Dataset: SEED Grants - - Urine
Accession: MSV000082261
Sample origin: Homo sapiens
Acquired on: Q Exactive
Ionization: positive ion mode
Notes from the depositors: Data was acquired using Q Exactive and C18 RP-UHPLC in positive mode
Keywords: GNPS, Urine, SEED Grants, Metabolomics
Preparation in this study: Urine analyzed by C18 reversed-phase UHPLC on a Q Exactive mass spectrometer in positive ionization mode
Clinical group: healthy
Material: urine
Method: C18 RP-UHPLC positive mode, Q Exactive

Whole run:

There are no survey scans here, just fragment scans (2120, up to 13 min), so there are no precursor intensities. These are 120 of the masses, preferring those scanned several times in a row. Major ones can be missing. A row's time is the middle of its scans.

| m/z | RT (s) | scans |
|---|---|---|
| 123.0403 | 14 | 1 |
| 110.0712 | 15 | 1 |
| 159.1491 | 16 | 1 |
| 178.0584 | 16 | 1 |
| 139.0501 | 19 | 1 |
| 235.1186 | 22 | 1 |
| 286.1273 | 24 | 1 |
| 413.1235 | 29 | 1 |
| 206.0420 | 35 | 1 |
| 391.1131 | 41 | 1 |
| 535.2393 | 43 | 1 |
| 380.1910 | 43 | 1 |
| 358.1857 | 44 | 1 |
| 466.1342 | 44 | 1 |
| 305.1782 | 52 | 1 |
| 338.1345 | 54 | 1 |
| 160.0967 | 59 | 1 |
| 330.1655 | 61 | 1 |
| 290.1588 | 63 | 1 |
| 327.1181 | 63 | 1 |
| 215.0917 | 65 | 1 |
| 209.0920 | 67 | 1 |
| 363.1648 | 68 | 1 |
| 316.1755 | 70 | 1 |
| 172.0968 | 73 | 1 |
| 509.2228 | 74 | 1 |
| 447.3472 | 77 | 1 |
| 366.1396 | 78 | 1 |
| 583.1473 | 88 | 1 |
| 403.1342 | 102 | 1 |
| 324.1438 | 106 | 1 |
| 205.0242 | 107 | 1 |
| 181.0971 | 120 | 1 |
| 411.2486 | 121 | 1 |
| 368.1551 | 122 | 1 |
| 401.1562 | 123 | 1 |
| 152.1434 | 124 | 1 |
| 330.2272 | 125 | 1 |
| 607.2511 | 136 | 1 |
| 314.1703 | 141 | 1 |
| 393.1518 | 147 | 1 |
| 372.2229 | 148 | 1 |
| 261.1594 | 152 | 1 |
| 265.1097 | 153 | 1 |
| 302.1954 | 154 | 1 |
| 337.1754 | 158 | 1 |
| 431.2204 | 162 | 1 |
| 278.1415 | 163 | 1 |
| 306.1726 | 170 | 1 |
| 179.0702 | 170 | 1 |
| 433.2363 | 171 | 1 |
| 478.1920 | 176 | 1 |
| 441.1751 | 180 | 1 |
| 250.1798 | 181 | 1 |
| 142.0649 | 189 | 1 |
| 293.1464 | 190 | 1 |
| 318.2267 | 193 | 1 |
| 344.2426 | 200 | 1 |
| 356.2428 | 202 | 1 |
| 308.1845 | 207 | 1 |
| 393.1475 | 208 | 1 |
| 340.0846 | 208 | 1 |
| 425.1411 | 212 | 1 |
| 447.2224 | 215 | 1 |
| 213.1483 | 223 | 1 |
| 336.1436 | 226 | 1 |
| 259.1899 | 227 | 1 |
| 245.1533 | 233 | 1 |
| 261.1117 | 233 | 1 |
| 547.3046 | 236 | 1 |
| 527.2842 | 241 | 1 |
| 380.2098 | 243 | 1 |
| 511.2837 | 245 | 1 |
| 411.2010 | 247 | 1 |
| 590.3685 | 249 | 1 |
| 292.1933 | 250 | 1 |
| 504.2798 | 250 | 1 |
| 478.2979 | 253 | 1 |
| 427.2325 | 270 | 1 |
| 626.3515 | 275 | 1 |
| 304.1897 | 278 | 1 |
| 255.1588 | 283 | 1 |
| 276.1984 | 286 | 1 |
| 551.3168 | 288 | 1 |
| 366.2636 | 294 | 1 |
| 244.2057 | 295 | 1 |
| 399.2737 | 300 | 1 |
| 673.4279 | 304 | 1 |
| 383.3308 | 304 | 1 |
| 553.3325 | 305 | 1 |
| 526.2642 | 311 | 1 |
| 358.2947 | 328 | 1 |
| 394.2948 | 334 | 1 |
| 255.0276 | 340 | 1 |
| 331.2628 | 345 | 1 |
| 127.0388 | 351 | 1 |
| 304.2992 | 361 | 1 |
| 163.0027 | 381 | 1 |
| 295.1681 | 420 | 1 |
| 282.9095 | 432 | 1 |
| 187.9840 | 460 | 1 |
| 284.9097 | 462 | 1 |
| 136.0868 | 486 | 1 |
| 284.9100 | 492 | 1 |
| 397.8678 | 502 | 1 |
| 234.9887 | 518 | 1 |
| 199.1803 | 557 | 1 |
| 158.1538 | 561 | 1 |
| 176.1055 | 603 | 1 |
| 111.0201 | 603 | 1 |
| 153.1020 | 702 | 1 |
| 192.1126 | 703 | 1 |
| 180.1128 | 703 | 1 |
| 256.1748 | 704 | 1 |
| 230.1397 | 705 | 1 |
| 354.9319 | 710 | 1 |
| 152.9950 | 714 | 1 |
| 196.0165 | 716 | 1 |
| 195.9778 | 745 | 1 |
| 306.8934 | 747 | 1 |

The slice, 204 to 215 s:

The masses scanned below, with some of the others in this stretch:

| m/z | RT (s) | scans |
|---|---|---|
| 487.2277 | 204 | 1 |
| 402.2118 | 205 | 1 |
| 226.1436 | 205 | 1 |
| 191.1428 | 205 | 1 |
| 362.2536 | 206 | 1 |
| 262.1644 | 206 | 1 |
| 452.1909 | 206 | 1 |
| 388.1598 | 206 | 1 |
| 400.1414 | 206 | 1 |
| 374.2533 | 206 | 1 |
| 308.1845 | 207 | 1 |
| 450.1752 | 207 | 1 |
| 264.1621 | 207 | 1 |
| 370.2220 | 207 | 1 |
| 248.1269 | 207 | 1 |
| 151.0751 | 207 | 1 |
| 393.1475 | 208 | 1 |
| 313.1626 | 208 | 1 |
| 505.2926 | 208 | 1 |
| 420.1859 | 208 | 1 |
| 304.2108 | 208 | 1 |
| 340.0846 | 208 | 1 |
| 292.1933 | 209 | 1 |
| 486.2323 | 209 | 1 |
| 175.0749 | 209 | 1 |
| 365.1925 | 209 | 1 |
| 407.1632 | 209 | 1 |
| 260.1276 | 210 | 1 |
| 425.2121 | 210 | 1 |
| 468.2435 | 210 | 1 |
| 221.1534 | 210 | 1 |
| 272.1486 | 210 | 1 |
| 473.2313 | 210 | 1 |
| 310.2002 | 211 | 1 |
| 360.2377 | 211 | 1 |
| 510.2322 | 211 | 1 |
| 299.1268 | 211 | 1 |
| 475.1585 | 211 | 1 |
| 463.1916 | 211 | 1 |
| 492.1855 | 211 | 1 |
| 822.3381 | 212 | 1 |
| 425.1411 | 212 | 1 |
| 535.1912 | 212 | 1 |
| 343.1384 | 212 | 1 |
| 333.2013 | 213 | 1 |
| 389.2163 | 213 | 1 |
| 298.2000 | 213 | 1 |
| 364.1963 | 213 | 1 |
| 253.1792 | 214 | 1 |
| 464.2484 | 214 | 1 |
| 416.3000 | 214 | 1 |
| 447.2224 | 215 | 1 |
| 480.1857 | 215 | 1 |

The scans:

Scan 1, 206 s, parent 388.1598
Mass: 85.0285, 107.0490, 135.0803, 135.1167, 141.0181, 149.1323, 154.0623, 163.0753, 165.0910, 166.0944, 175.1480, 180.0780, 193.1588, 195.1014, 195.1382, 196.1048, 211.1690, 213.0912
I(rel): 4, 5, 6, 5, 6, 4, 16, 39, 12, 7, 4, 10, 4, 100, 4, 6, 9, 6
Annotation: Likely formula C17H22O9 ([M+NH4]+, ion C17H26NO9+). Confidence 0.99. Class: Organooxygen compounds.
Peaks: m/z 213.0912 C14H13O2+; m/z 211.1690 C13H23O2+; m/z 195.1014 C11H15O3+; m/z 175.1480 C13H19+; m/z 165.0910 C10H13O2+; m/z 163.0753 C10H11O2+; m/z 154.0623 C8H10O3+•; m/z 141.0181 C6H5O4+; m/z 135.1167 C10H15+; m/z 135.0803 C9H11O+; m/z 107.0490 C7H7O+; m/z 85.0285 C4H5O2+

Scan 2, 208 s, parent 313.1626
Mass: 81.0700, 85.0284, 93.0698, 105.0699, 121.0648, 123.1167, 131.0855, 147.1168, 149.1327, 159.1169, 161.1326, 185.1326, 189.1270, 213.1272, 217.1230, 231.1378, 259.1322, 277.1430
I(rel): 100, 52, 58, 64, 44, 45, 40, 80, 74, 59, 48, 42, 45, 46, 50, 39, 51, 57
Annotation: Neutral losses: 3 H2O to 259.1322. Low-mass fragments fit 161.1326 C12H17+, 159.1169 C12H15+, 149.1327 C11H17+, 147.1168 C11H15+, 131.0855 C10H11+, 123.1167 C9H15+, 121.0648 C8H9O+, 105.0699 C8H9+, 93.0698 C7H9+, 85.0284 C4H5O2+, 81.0700 C6H9+.

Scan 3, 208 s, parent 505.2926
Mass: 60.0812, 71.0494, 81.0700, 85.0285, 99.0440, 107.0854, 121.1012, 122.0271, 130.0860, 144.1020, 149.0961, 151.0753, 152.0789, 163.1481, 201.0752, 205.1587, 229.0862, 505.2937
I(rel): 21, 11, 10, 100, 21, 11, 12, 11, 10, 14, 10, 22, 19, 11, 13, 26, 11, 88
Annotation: Low-mass fragments fit 163.1481 C12H19+, 149.0961 C10H13O+, 144.1020 C7H14NO2+, 130.0860 C6H12NO2+, 121.1012 C9H13+, 107.0854 C8H11+, 99.0440 C5H7O2+, 85.0285 C4H5O2+, 81.0700 C6H9+, 71.0494 C4H7O+, 60.0812 C3H10N+. Possible markers: 85.0285 (the acylcarnitine marker).

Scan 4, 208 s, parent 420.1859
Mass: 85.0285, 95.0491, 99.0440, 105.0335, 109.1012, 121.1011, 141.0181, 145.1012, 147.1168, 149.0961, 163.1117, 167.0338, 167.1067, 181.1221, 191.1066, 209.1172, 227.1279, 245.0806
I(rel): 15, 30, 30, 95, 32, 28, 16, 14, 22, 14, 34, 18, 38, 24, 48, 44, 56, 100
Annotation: Likely formula C18H26O10 ([M+NH4]+, ion C18H30NO10+). Confidence 0.93.
Peaks: m/z 227.1279 C12H19O4+; m/z 209.1172 C12H17O3+; m/z 191.1066 C12H15O2+; m/z 181.1221 C11H17O2+; m/z 167.1067 C10H15O2+; m/z 167.0338 C8H7O4+; m/z 163.1117 C11H15O+; m/z 149.0961 C10H13O+; m/z 147.1168 C11H15+; m/z 145.1012 C11H13+; m/z 141.0181 C6H5O4+; m/z 121.1011 C9H13+; m/z 109.1012 C8H13+; m/z 105.0335 C7H5O+; m/z 99.0440 C5H7O2+; m/z 95.0491 C6H7O+; m/z 85.0285 C4H5O2+

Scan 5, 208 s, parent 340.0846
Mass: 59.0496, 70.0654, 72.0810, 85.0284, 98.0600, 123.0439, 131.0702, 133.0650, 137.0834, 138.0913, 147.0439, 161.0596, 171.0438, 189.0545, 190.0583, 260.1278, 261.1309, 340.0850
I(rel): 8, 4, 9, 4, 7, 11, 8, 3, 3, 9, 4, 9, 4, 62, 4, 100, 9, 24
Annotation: Likely formula C15H17NO6S ([M+H]+, ion C15H18NO6S+). Confidence 0.92.
Possible structures for C15H17NO6S [M+H]+ (probability): O=C(C=CC=Cc1ccc(OS(=O)(=O)O)c(O)c1)N1CCCC1 (in silico) 5%; O=C(C=CC=Cc1ccc(O)c(OS(=O)(=O)O)c1)N1CCCC1 (in silico) 5%; other 90%
Peaks: m/z 340.0850 C15H18NO6S+ (precursor); m/z 260.1278 C15H18NO3+ (loss of SO3); m/z 189.0545 C11H9O3+; m/z 171.0438 C11H7O2+; m/z 161.0596 C10H9O2+; m/z 147.0439 C9H7O2+; m/z 138.0913 C8H12NO+; m/z 131.0702 C6H11O3+; m/z 123.0439 C7H7O2+; m/z 98.0600 C5H8NO+; m/z 72.0810 C4H10N+; m/z 59.0496 C3H7O+

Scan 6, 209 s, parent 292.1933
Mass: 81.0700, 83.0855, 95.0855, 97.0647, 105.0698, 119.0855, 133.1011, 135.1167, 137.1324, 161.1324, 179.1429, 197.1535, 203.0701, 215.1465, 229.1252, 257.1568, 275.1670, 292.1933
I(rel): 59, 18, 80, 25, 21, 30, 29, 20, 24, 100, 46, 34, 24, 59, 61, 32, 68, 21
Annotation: Likely formula C14H26O3S ([M+NH4]+, ion C14H30NO3S+). This scan alone may not settle the call. Confidence 0.87.
Peaks: m/z 292.1933 C14H30NO3S+ (precursor); m/z 275.1670 C14H27O3S+ (loss of NH3); m/z 257.1568 C14H25O2S+ (loss of H2O + NH3); m/z 229.1252 C12H21O2S+; m/z 215.1465 C12H23OS+ (loss of C2H7NO2); m/z 197.1535 C12H21O2+; m/z 179.1429 C12H19O+; m/z 161.1324 C12H17+; m/z 137.1324 C10H17+; m/z 135.1167 C10H15+; m/z 133.1011 C10H13+; m/z 119.0855 C9H11+; m/z 105.0698 C8H9+; m/z 97.0647 C6H9O+; m/z 95.0855 C7H11+; m/z 83.0855 C6H11+; m/z 81.0700 C6H9+

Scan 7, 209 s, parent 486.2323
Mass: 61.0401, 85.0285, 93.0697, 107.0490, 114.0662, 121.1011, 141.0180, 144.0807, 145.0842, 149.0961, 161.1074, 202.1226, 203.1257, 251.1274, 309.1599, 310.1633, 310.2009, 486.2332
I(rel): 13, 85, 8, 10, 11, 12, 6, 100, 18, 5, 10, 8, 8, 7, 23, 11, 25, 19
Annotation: Tentative composition C23H36NO10+. Confidence 0.59.
Peaks: m/z 486.2332 C23H36NO10+ (precursor); m/z 310.2009 C17H28NO4+; m/z 251.1274 C14H19O4+; m/z 202.1226 C13H16NO+; m/z 149.0961 C10H13O+; m/z 144.0807 C10H10N+; m/z 141.0180 C6H5O4+; m/z 121.1011 C9H13+; m/z 107.0490 C7H7O+; m/z 93.0697 C7H9+; m/z 85.0285 C4H5O2+

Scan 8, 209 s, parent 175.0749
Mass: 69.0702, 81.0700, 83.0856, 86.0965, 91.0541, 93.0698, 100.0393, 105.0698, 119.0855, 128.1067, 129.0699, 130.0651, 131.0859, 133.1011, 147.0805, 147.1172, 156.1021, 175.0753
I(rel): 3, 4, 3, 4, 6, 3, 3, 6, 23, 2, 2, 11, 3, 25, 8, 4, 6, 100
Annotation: Neutral losses: CO to 147.0805, CO2 to 131.0859. Low-mass fragments fit 131.0859 C10H11+, 130.0651 C9H8N+, 129.0699 C10H9+, 128.1067 C7H14NO+, 119.0855 C9H11+, 105.0698 C8H9+, 93.0698 C7H9+, 91.0541 C7H7+, 86.0965 C5H12N+, 83.0856 C6H11+, 81.0700 C6H9+, 69.0702 C5H9+. Possible markers: 130.0651 (indole methylene), 91.0541 (benzyl or tropylium), 86.0965 (leucine or isoleucine immonium).

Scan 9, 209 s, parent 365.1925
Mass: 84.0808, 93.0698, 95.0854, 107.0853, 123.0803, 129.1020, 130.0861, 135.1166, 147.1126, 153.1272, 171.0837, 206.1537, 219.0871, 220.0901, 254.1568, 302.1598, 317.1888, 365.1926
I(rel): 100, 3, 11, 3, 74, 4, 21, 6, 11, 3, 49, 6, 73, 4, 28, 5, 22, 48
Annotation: Neutral losses: CH4S to 317.1888. Candidate ion formulas, none certain: C16H33N2O3S2+, score 0.54. Top candidate: [M+H]+ of C16H32N2O3S2. Under C16H33N2O3S2+: fragment formulas: 317.1888 C15H29N2O3S+, 302.1598 C15H28NOS2+, 254.1568 C14H24NOS+, 219.0871 C10H19OS2+, 206.1537 C13H20NO+, 171.0837 C9H15OS+, 147.1126 C6H15N2O2+, 135.1166 C10H15+, 130.0861 C6H12NO2+, 123.0803 C8H11O+, 95.0854 C7H11+, 84.0808 C5H10N+.

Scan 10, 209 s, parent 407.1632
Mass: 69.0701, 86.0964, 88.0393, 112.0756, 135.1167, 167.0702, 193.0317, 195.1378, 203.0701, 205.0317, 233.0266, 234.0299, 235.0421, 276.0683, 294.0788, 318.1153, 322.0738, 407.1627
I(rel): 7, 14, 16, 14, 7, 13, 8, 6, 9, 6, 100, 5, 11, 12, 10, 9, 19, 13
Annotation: Likely formula C20H26N2O5S ([M+H]+, ion C20H27N2O5S+). Confidence 0.95. Class: Carboxylic acids and derivatives.
Peaks: m/z 407.1627 C20H27N2O5S+ (precursor); m/z 322.0738 C15H16NO5S+ (loss of C5H11N); m/z 318.1153 C17H20NO3S+ (loss of C3H7NO2); m/z 294.0788 C14H16NO4S+; m/z 276.0683 C14H14NO3S+; m/z 235.0421 C12H11O3S+; m/z 233.0266 C12H9O3S+; m/z 205.0317 C11H9O2S+; m/z 203.0701 C12H11O3+; m/z 195.1378 C12H19O2+; m/z 193.0317 C10H9O2S+; m/z 167.0702 C9H11O3+; m/z 135.1167 C10H15+; m/z 112.0756 C6H10NO+; m/z 88.0393 C3H6NO2+; m/z 86.0964 C5H12N+; m/z 69.0701 C5H9+

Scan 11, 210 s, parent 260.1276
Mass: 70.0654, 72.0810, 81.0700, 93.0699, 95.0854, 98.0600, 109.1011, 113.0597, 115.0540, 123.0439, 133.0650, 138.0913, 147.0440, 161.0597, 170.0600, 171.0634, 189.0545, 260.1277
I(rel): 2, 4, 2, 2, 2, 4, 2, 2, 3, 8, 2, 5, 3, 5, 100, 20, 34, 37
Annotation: Likely formula C15H17NO3 ([M+H]+, ion C15H18NO3+). Confidence 0.99. Class: Phenols.
Possible structures for C15H17NO3 [M+H]+ (probability): O=C(C=CC=Cc1ccc(O)c(O)c1)N1CCCC1 (in silico) 11%; other 89%
Peaks: m/z 260.1277 C15H18NO3+ (precursor); m/z 189.0545 C11H9O3+ (loss of C4H9N); m/z 170.0600 C11H8NO+ (loss of C4H10O2); m/z 161.0597 C10H9O2+ (loss of C5H9NO); m/z 138.0913 C8H12NO+; m/z 123.0439 C7H7O2+; m/z 98.0600 C5H8NO+; m/z 72.0810 C4H10N+

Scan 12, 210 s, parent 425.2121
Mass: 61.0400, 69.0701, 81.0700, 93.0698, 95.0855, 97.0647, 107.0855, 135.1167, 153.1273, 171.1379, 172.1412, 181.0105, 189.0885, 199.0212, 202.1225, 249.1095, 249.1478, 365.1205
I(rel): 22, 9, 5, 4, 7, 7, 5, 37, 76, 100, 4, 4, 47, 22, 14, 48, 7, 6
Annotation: Low-mass fragments fit 171.1379 C10H19O2+, 153.1273 C10H17O+, 135.1167 C10H15+, 97.0647 C6H9O+, 95.0855 C7H11+, 69.0701 C5H9+.

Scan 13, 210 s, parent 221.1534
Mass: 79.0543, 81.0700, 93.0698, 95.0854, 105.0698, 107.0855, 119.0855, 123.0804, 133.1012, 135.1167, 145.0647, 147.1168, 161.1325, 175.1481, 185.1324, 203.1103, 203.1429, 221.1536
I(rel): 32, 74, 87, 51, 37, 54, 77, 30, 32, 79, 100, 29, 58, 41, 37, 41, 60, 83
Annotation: Composition C14H21O2+; not identified further. Confidence 1.00.
Peaks: m/z 221.1536 C14H21O2+ (precursor); m/z 203.1429 C14H19O+ (loss of H2O); m/z 185.1324 C14H17+ (loss of 2 H2O); m/z 175.1481 C13H19+ (loss of CH2O2); m/z 161.1325 C12H17+ (loss of C2H4O2); m/z 147.1168 C11H15+ (loss of C3H6O2); m/z 135.1167 C10H15+ (loss of C4H6O2); m/z 133.1012 C10H13+ (loss of C4H8O2); m/z 123.0804 C8H11O+ (loss of C6H10O); m/z 119.0855 C9H11+; m/z 107.0855 C8H11+; m/z 105.0698 C8H9+; m/z 95.0854 C7H11+; m/z 93.0698 C7H9+; m/z 81.0700 C6H9+; m/z 79.0543 C6H7+

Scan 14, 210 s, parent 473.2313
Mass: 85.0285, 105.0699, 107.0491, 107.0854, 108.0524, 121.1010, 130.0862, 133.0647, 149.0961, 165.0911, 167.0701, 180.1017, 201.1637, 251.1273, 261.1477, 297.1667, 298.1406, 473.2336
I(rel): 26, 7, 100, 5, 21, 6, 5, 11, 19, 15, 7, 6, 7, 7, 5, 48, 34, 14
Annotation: Tentative composition C22H37N2O7S+. Confidence 0.51.
Possible structures for C22H36N2O7S [M+H]+ (probability): CCCC=CC=CC(CC(=O)OC(CC(=O)[O-])C[N+](C)(C)C)SCC(NC(C)=O)C(=O)O (in silico) 11%; other 89%
Peaks: m/z 473.2336 C22H37N2O7S+ (precursor); m/z 298.1406 C15H22O6+•; m/z 261.1477 C16H21O3+; m/z 251.1273 C14H19O4+; m/z 201.1637 C15H21+; m/z 180.1017 C10H14NO2+; m/z 167.0701 C9H11O3+; m/z 165.0911 C10H13O2+; m/z 149.0961 C10H13O+; m/z 133.0647 C9H9O+; m/z 130.0862 C6H12NO2+; m/z 121.1010 C9H13+; m/z 107.0854 C8H11+; m/z 107.0491 C7H7O+; m/z 105.0699 C8H9+; m/z 85.0285 C4H5O2+

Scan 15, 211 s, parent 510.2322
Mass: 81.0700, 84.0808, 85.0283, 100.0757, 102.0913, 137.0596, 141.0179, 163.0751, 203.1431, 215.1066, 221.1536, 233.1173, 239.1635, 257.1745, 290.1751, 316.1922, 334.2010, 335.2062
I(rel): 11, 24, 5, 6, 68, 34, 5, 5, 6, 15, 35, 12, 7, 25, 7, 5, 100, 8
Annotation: Likely formula C25H35NO10 ([M+H]+, ion C25H36NO10+). Confidence 0.70.
Peaks: m/z 334.2010 C19H28NO4+; m/z 290.1751 C17H24NO3+; m/z 257.1745 C14H25O4+; m/z 239.1635 C14H23O3+; m/z 233.1173 C14H17O3+; m/z 221.1536 C14H21O2+; m/z 215.1066 C14H15O2+; m/z 203.1431 C14H19O+; m/z 163.0751 C10H11O2+; m/z 141.0179 C6H5O4+; m/z 137.0596 C8H9O2+; m/z 102.0913 C5H12NO+; m/z 100.0757 C5H10NO+; m/z 85.0283 C4H5O2+; m/z 84.0808 C5H10N+; m/z 81.0700 C6H9+

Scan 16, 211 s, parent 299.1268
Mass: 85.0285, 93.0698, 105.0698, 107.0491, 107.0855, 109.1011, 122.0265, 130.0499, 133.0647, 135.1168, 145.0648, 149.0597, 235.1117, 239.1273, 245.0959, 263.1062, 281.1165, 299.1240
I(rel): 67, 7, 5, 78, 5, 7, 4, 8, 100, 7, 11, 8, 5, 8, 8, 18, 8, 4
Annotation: Formula C18H18O4, ion [M+H]+. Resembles Enterolactone (O1CC(Cc2cccc(O)c2)C(Cc2cccc(O)c2)C1=O) but not peak for peak; possibly an isomer. (Lignans, neolignans and related compounds > Furanoid lignans).
Peaks: m/z 281.1165 C18H17O3+ (loss of H2O); m/z 263.1062 C18H15O2+ (loss of 2 H2O); m/z 245.0959 C18H13O+ (loss of 3 H2O); m/z 235.1117 C17H15O+ (loss of CH2O2 + H2O); m/z 149.0597 C9H9O2+; m/z 145.0648 C10H9O+; m/z 133.0647 C9H9O+; m/z 107.0491 C7H7O+; m/z 105.0698 C8H9+

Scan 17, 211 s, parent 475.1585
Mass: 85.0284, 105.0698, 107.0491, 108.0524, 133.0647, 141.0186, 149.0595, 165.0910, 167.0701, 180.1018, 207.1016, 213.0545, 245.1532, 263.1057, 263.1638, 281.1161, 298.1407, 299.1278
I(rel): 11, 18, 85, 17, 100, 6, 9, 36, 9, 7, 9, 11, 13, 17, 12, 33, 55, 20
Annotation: Likely formula C24H26O10 ([M+H]+, ion C24H27O10+). Confidence 0.92.
Possible structures for C24H26O10 [M+H]+ (probability): Enterolactone 3''-glucuronide, O=C1OCC(Cc2cccc(OC3OC(C(=O)O)C(O)C(O)C3O)c2)C1Cc1cccc(O)c1 13%; Enterolactone 3'-glucuronide, O=C1OCC(Cc2cccc(O)c2)C1Cc1cccc(OC2OC(C(=O)O)C(O)C(O)C2O)c1 10%; other 77%
Peaks: m/z 299.1278 C18H19O4+; m/z 298.1407 C15H22O6+•; m/z 281.1161 C18H17O3+; m/z 263.1638 C16H23O3+; m/z 263.1057 C18H15O2+; m/z 245.1532 C16H21O2+; m/z 213.0545 C13H9O3+; m/z 207.1016 C12H15O3+; m/z 167.0701 C9H11O3+; m/z 165.0910 C10H13O2+; m/z 149.0595 C9H9O2+; m/z 141.0186 C6H5O4+; m/z 133.0647 C9H9O+; m/z 107.0491 C7H7O+; m/z 105.0698 C8H9+; m/z 85.0284 C4H5O2+

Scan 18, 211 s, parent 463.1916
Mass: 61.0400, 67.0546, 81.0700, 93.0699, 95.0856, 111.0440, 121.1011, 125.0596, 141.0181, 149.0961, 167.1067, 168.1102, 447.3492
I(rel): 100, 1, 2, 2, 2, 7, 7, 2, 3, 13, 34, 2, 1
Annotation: Tentative composition C19H31N2O11+. This ion alone may not settle the call. Confidence 0.64.
Peaks: m/z 167.1067 C10H15O2+; m/z 149.0961 C10H13O+; m/z 121.1011 C9H13+; m/z 111.0440 C6H7O2+

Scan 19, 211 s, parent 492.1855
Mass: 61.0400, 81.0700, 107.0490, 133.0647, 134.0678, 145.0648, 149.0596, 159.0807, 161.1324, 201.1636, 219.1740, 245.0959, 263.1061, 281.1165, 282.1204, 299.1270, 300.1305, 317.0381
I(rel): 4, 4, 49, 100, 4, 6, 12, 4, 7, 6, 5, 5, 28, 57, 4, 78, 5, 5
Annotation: Elutes with scan 17, and the two masses fit one molecule, C24H26O10, as [M+H]+ there and [M+NH4]+ here. [M+NH4]+ of C24H26O10; a weak lead is Enterolactone 3''-glucuronide, O=C1OCC(Cc2cccc(OC3OC(C(=O)O)C(O)C(O)C3O)c2)C1Cc1cccc(O)c1 or something close to it. Confidence 0.52.
Possible structures for C24H26O10 [M+NH4]+ (probability): Enterolactone 3''-glucuronide, O=C1OCC(Cc2cccc(OC3OC(C(=O)O)C(O)C(O)C3O)c2)C1Cc1cccc(O)c1 26%; Enterolactone 3'-glucuronide, O=C1OCC(Cc2cccc(O)c2)C1Cc1cccc(OC2OC(C(=O)O)C(O)C(O)C2O)c1 24%; other 50%
Peaks: m/z 299.1270 C18H19O4+; m/z 281.1165 C18H17O3+; m/z 263.1061 C18H15O2+; m/z 245.0959 C18H13O+; m/z 219.1740 C15H23O+; m/z 201.1636 C15H21+; m/z 161.1324 C12H17+; m/z 149.0596 C9H9O2+; m/z 145.0648 C10H9O+; m/z 133.0647 C9H9O+; m/z 107.0490 C7H7O+

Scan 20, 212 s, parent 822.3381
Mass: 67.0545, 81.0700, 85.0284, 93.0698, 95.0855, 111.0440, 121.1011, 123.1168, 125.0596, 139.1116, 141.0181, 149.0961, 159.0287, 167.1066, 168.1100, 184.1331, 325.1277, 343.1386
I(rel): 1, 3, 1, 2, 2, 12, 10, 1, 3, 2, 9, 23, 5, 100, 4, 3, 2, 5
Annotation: Low-mass fragments fit 149.0961 C10H13O+, 121.1011 C9H13+, 111.0440 C6H7O2+.

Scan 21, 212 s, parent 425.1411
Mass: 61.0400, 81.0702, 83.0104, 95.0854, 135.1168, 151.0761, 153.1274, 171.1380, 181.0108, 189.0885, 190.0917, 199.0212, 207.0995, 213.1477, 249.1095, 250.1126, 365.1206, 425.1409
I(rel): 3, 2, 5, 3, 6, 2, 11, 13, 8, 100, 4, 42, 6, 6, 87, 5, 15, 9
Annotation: Appears at about the same time as scan 4, and the two masses fit one molecule, C18H26O10, as [M+NH4]+ there and [M+Na]+ here. That would make the ion C18H26NaO10+.
Peaks: m/z 425.1409 C18H26NaO10+ (precursor); m/z 365.1206 C16H22NaO8+ (loss of C2H4O2); m/z 249.1095 C12H18NaO4+; m/z 213.1477 C12H21O3+; m/z 207.0995 C10H16NaO3+; m/z 199.0212 C6H8NaO6+; m/z 189.0885 C10H14NaO2+; m/z 181.0108 C6H6NaO5+; m/z 171.1380 C10H19O2+; m/z 153.1274 C10H17O+; m/z 135.1168 C10H15+; m/z 83.0104 C2H4NaO2+

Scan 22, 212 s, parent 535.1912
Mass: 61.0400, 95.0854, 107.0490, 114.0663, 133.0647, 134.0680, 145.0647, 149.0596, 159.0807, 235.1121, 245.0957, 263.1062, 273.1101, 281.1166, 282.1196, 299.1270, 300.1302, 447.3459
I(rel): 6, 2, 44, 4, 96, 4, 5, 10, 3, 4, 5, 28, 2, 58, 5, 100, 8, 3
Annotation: Low-mass fragments fit 107.0490 C7H7O+. Candidate ion formulas, none certain: C25H31N2O11+, score 0.50.

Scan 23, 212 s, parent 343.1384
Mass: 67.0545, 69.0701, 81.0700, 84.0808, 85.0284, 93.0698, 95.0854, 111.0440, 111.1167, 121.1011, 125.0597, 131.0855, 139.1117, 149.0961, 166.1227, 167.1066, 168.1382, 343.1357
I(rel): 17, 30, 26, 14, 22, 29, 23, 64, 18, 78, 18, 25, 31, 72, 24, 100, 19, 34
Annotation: Neutral losses: C6H8O6 to 167.1066. Low-mass fragments fit 168.1382 C10H18NO+, 166.1227 C10H16NO+, 149.0961 C10H13O+, 139.1117 C9H15O+, 131.0855 C10H11+, 125.0597 C7H9O2+, 121.1011 C9H13+, 111.1167 C8H15+, 111.0440 C6H7O2+, 95.0854 C7H11+, 93.0698 C7H9+, 85.0284 C4H5O2+, 84.0808 C5H10N+, 81.0700 C6H9+, 69.0701 C5H9+, 67.0545 C5H7+. Candidate ion formulas, none certain: C17H19N4O4+, score 0.10.

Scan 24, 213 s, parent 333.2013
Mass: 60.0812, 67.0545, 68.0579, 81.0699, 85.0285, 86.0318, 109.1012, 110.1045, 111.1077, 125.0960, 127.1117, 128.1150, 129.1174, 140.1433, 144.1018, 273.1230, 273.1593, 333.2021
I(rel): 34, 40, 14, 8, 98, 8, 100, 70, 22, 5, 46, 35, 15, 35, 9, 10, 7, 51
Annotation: Tentative composition C15H29N2O6+. Confidence 0.67.
Peaks: m/z 333.2021 C15H29N2O6+ (precursor); m/z 144.1018 C7H14NO2+; m/z 140.1433 C9H18N+; m/z 127.1117 C8H15O+; m/z 125.0960 C8H13O+; m/z 109.1012 C8H13+; m/z 85.0285 C4H5O2+; m/z 81.0699 C6H9+; m/z 67.0545 C5H7+; m/z 60.0812 C3H10N+

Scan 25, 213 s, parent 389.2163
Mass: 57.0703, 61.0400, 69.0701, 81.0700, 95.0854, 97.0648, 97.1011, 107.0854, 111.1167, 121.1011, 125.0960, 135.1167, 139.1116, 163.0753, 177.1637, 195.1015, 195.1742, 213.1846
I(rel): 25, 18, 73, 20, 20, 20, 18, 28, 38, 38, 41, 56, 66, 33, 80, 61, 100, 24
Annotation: Likely formula C19H32O8 ([M+H]+, ion C19H33O8+). Confidence 0.75.
Peaks: m/z 213.1846 C13H25O2+; m/z 195.1742 C13H23O+; m/z 195.1015 C11H15O3+; m/z 177.1637 C13H21+; m/z 163.0753 C10H11O2+; m/z 139.1116 C9H15O+; m/z 135.1167 C10H15+; m/z 125.0960 C8H13O+; m/z 121.1011 C9H13+; m/z 111.1167 C8H15+; m/z 107.0854 C8H11+; m/z 97.1011 C7H13+; m/z 97.0648 C6H9O+; m/z 95.0854 C7H11+; m/z 81.0700 C6H9+; m/z 69.0701 C5H9+; m/z 57.0703 C4H9+

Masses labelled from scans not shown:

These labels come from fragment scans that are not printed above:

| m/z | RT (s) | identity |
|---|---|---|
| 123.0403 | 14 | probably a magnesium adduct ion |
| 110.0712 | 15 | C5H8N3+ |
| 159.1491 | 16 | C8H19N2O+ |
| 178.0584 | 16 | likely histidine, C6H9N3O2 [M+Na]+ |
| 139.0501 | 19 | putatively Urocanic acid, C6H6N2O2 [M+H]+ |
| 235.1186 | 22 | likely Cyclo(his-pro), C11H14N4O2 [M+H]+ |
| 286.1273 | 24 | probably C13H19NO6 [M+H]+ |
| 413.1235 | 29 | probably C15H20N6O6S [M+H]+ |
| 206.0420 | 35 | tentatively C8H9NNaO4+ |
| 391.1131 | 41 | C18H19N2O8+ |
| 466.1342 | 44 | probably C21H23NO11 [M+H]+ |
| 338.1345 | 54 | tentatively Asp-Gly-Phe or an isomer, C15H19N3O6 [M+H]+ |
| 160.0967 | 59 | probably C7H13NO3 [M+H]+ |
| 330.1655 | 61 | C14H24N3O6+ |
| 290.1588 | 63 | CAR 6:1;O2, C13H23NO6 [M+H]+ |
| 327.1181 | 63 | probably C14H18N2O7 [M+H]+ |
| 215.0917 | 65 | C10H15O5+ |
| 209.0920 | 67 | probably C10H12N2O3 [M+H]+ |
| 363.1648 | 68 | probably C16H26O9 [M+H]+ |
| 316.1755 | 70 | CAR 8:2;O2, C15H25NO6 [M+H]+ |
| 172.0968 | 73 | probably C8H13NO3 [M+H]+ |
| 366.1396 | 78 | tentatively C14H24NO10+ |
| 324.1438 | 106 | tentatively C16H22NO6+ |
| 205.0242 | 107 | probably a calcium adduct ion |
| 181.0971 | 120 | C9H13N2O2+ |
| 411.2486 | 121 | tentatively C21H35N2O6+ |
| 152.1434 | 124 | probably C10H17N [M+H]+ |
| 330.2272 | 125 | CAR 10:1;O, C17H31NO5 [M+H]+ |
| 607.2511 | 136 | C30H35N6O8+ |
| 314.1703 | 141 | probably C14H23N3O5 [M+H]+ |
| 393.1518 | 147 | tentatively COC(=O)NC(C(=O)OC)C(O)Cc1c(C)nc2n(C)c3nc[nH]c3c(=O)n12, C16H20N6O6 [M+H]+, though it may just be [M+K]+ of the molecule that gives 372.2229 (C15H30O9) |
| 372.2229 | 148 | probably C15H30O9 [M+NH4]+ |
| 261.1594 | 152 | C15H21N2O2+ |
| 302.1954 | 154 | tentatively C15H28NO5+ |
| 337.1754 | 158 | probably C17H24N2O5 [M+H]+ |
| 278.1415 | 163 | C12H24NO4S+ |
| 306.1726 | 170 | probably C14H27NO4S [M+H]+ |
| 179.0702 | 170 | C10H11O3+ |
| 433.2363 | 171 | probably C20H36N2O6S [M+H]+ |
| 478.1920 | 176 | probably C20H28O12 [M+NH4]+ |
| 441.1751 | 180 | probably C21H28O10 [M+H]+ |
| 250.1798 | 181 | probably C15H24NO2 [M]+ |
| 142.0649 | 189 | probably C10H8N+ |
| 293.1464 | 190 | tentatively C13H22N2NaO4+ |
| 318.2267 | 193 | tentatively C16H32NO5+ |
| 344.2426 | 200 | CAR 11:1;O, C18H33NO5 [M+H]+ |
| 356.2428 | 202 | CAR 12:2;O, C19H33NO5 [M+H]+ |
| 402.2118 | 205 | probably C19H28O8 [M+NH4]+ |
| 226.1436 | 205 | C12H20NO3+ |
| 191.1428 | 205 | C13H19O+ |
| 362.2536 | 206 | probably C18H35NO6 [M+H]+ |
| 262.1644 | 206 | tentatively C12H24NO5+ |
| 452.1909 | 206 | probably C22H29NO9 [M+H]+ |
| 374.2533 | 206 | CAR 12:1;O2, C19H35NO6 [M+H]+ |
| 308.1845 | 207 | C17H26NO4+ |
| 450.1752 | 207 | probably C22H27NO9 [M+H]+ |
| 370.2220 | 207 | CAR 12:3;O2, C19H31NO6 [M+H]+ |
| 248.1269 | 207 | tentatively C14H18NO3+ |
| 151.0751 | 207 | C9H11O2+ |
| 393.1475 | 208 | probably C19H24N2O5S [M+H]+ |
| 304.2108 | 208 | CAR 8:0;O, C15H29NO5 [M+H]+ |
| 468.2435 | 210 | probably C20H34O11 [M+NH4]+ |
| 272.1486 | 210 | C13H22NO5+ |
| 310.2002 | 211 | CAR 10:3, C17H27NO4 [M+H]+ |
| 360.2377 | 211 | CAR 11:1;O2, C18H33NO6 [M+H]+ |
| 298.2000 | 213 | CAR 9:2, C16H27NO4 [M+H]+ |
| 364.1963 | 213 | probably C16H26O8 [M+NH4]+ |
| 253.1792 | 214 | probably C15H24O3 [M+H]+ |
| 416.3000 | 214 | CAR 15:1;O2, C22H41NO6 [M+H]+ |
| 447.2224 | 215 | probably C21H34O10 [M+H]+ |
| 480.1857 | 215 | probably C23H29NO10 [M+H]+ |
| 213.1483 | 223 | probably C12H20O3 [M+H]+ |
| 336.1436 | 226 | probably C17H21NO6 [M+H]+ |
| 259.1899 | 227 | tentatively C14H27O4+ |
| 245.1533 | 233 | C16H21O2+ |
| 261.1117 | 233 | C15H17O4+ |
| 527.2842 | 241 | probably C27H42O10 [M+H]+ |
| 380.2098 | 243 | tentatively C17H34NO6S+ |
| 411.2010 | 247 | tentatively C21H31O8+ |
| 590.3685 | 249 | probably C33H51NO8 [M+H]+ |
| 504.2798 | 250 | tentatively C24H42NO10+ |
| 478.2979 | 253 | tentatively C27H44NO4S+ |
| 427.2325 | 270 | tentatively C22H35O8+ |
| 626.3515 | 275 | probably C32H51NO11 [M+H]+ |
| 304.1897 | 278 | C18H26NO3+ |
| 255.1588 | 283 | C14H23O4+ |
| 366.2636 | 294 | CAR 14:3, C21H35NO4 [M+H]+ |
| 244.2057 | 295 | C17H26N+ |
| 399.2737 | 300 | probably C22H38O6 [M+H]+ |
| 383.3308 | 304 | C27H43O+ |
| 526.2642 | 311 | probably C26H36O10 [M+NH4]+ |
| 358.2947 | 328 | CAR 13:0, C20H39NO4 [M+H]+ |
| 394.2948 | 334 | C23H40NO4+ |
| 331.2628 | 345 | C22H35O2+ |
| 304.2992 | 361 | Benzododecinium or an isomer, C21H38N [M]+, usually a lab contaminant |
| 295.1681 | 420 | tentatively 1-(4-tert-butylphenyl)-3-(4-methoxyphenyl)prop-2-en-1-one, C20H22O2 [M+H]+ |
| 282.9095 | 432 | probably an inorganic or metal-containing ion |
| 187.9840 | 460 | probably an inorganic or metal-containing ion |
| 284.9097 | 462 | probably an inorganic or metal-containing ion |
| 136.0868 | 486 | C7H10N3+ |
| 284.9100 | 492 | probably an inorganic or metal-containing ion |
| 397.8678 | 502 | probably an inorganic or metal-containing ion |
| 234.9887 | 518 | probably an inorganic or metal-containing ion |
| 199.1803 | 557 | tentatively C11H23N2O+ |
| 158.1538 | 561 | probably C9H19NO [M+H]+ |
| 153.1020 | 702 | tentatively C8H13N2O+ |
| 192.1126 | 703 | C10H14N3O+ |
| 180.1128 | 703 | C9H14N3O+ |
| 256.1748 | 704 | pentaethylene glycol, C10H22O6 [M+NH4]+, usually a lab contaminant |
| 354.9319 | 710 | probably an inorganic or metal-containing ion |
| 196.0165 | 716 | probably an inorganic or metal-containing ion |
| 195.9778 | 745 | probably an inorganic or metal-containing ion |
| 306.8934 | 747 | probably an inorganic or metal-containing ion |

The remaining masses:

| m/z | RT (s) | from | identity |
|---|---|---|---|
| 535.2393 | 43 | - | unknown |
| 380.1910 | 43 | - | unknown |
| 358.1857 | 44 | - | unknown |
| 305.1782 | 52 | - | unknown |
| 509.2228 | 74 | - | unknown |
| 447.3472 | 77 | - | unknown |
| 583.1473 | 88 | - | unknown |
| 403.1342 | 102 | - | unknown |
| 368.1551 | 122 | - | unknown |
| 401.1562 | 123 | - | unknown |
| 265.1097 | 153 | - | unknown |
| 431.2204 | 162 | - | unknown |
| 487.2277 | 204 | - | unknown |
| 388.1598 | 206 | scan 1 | probably C17H22O9 [M+NH4]+ |
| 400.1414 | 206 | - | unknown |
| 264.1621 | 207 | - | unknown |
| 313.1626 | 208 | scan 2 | unknown |
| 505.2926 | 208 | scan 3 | unknown |
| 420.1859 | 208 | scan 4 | probably C18H26O10 [M+NH4]+ |
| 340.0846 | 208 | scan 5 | probably C15H17NO6S [M+H]+ |
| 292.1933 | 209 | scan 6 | probably C14H26O3S [M+NH4]+ |
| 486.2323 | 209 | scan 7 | tentatively C23H36NO10+ |
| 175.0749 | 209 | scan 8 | unknown |
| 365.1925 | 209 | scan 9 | unknown |
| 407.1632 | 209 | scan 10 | probably C20H26N2O5S [M+H]+ |
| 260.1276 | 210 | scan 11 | probably C15H17NO3 [M+H]+ |
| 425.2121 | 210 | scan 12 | unknown |
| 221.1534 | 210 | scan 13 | C14H21O2+ |
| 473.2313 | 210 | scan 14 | tentatively C22H37N2O7S+ |
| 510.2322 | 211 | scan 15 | probably C25H35NO10 [M+H]+ |
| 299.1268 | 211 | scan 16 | tentatively Enterolactone or an isomer, C18H18O4 [M+H]+ |
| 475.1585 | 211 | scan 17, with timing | probably [M+H]+ of the molecule that gives 492.1855 (tentatively Enterolactone 3''-glucuronide or an isomer) |
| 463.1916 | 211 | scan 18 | tentatively C19H31N2O11+ |
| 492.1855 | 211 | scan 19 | tentatively Enterolactone 3''-glucuronide or an isomer, C24H26O10 [M+NH4]+ |
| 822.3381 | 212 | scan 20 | unknown |
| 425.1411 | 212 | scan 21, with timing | probably [M+Na]+ of the molecule that gives 420.1859 (C18H26O10) |
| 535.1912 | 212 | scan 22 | unknown |
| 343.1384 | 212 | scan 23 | unknown |
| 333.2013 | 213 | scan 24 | tentatively C15H29N2O6+ |
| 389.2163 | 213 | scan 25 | probably C19H32O8 [M+H]+ |
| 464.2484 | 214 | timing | probably [M+NH4]+ of the molecule that gives 447.2224 (C21H34O10) |
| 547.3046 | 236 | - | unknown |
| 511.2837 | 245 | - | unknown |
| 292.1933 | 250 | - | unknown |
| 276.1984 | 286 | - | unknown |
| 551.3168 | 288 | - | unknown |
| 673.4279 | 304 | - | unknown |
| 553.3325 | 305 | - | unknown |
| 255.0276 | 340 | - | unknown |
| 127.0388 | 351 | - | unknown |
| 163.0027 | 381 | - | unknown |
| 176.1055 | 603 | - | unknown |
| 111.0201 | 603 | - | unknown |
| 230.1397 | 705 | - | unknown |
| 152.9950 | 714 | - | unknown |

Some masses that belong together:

- At 208 s, 2 masses probably come from one molecule, C18H26O10: 420.1859 [M+NH4]+ and 425.1411 [M+Na]+.
- At 211 s, 2 masses probably come from one molecule, tentatively Enterolactone 3''-glucuronide or an isomer (C24H26O10): 492.1855 [M+NH4]+ and 475.1585 [M+H]+.
- At 215 s, 2 masses probably come from one molecule, C21H34O10: 447.2224 [M+H]+ and 464.2484 [M+NH4]+.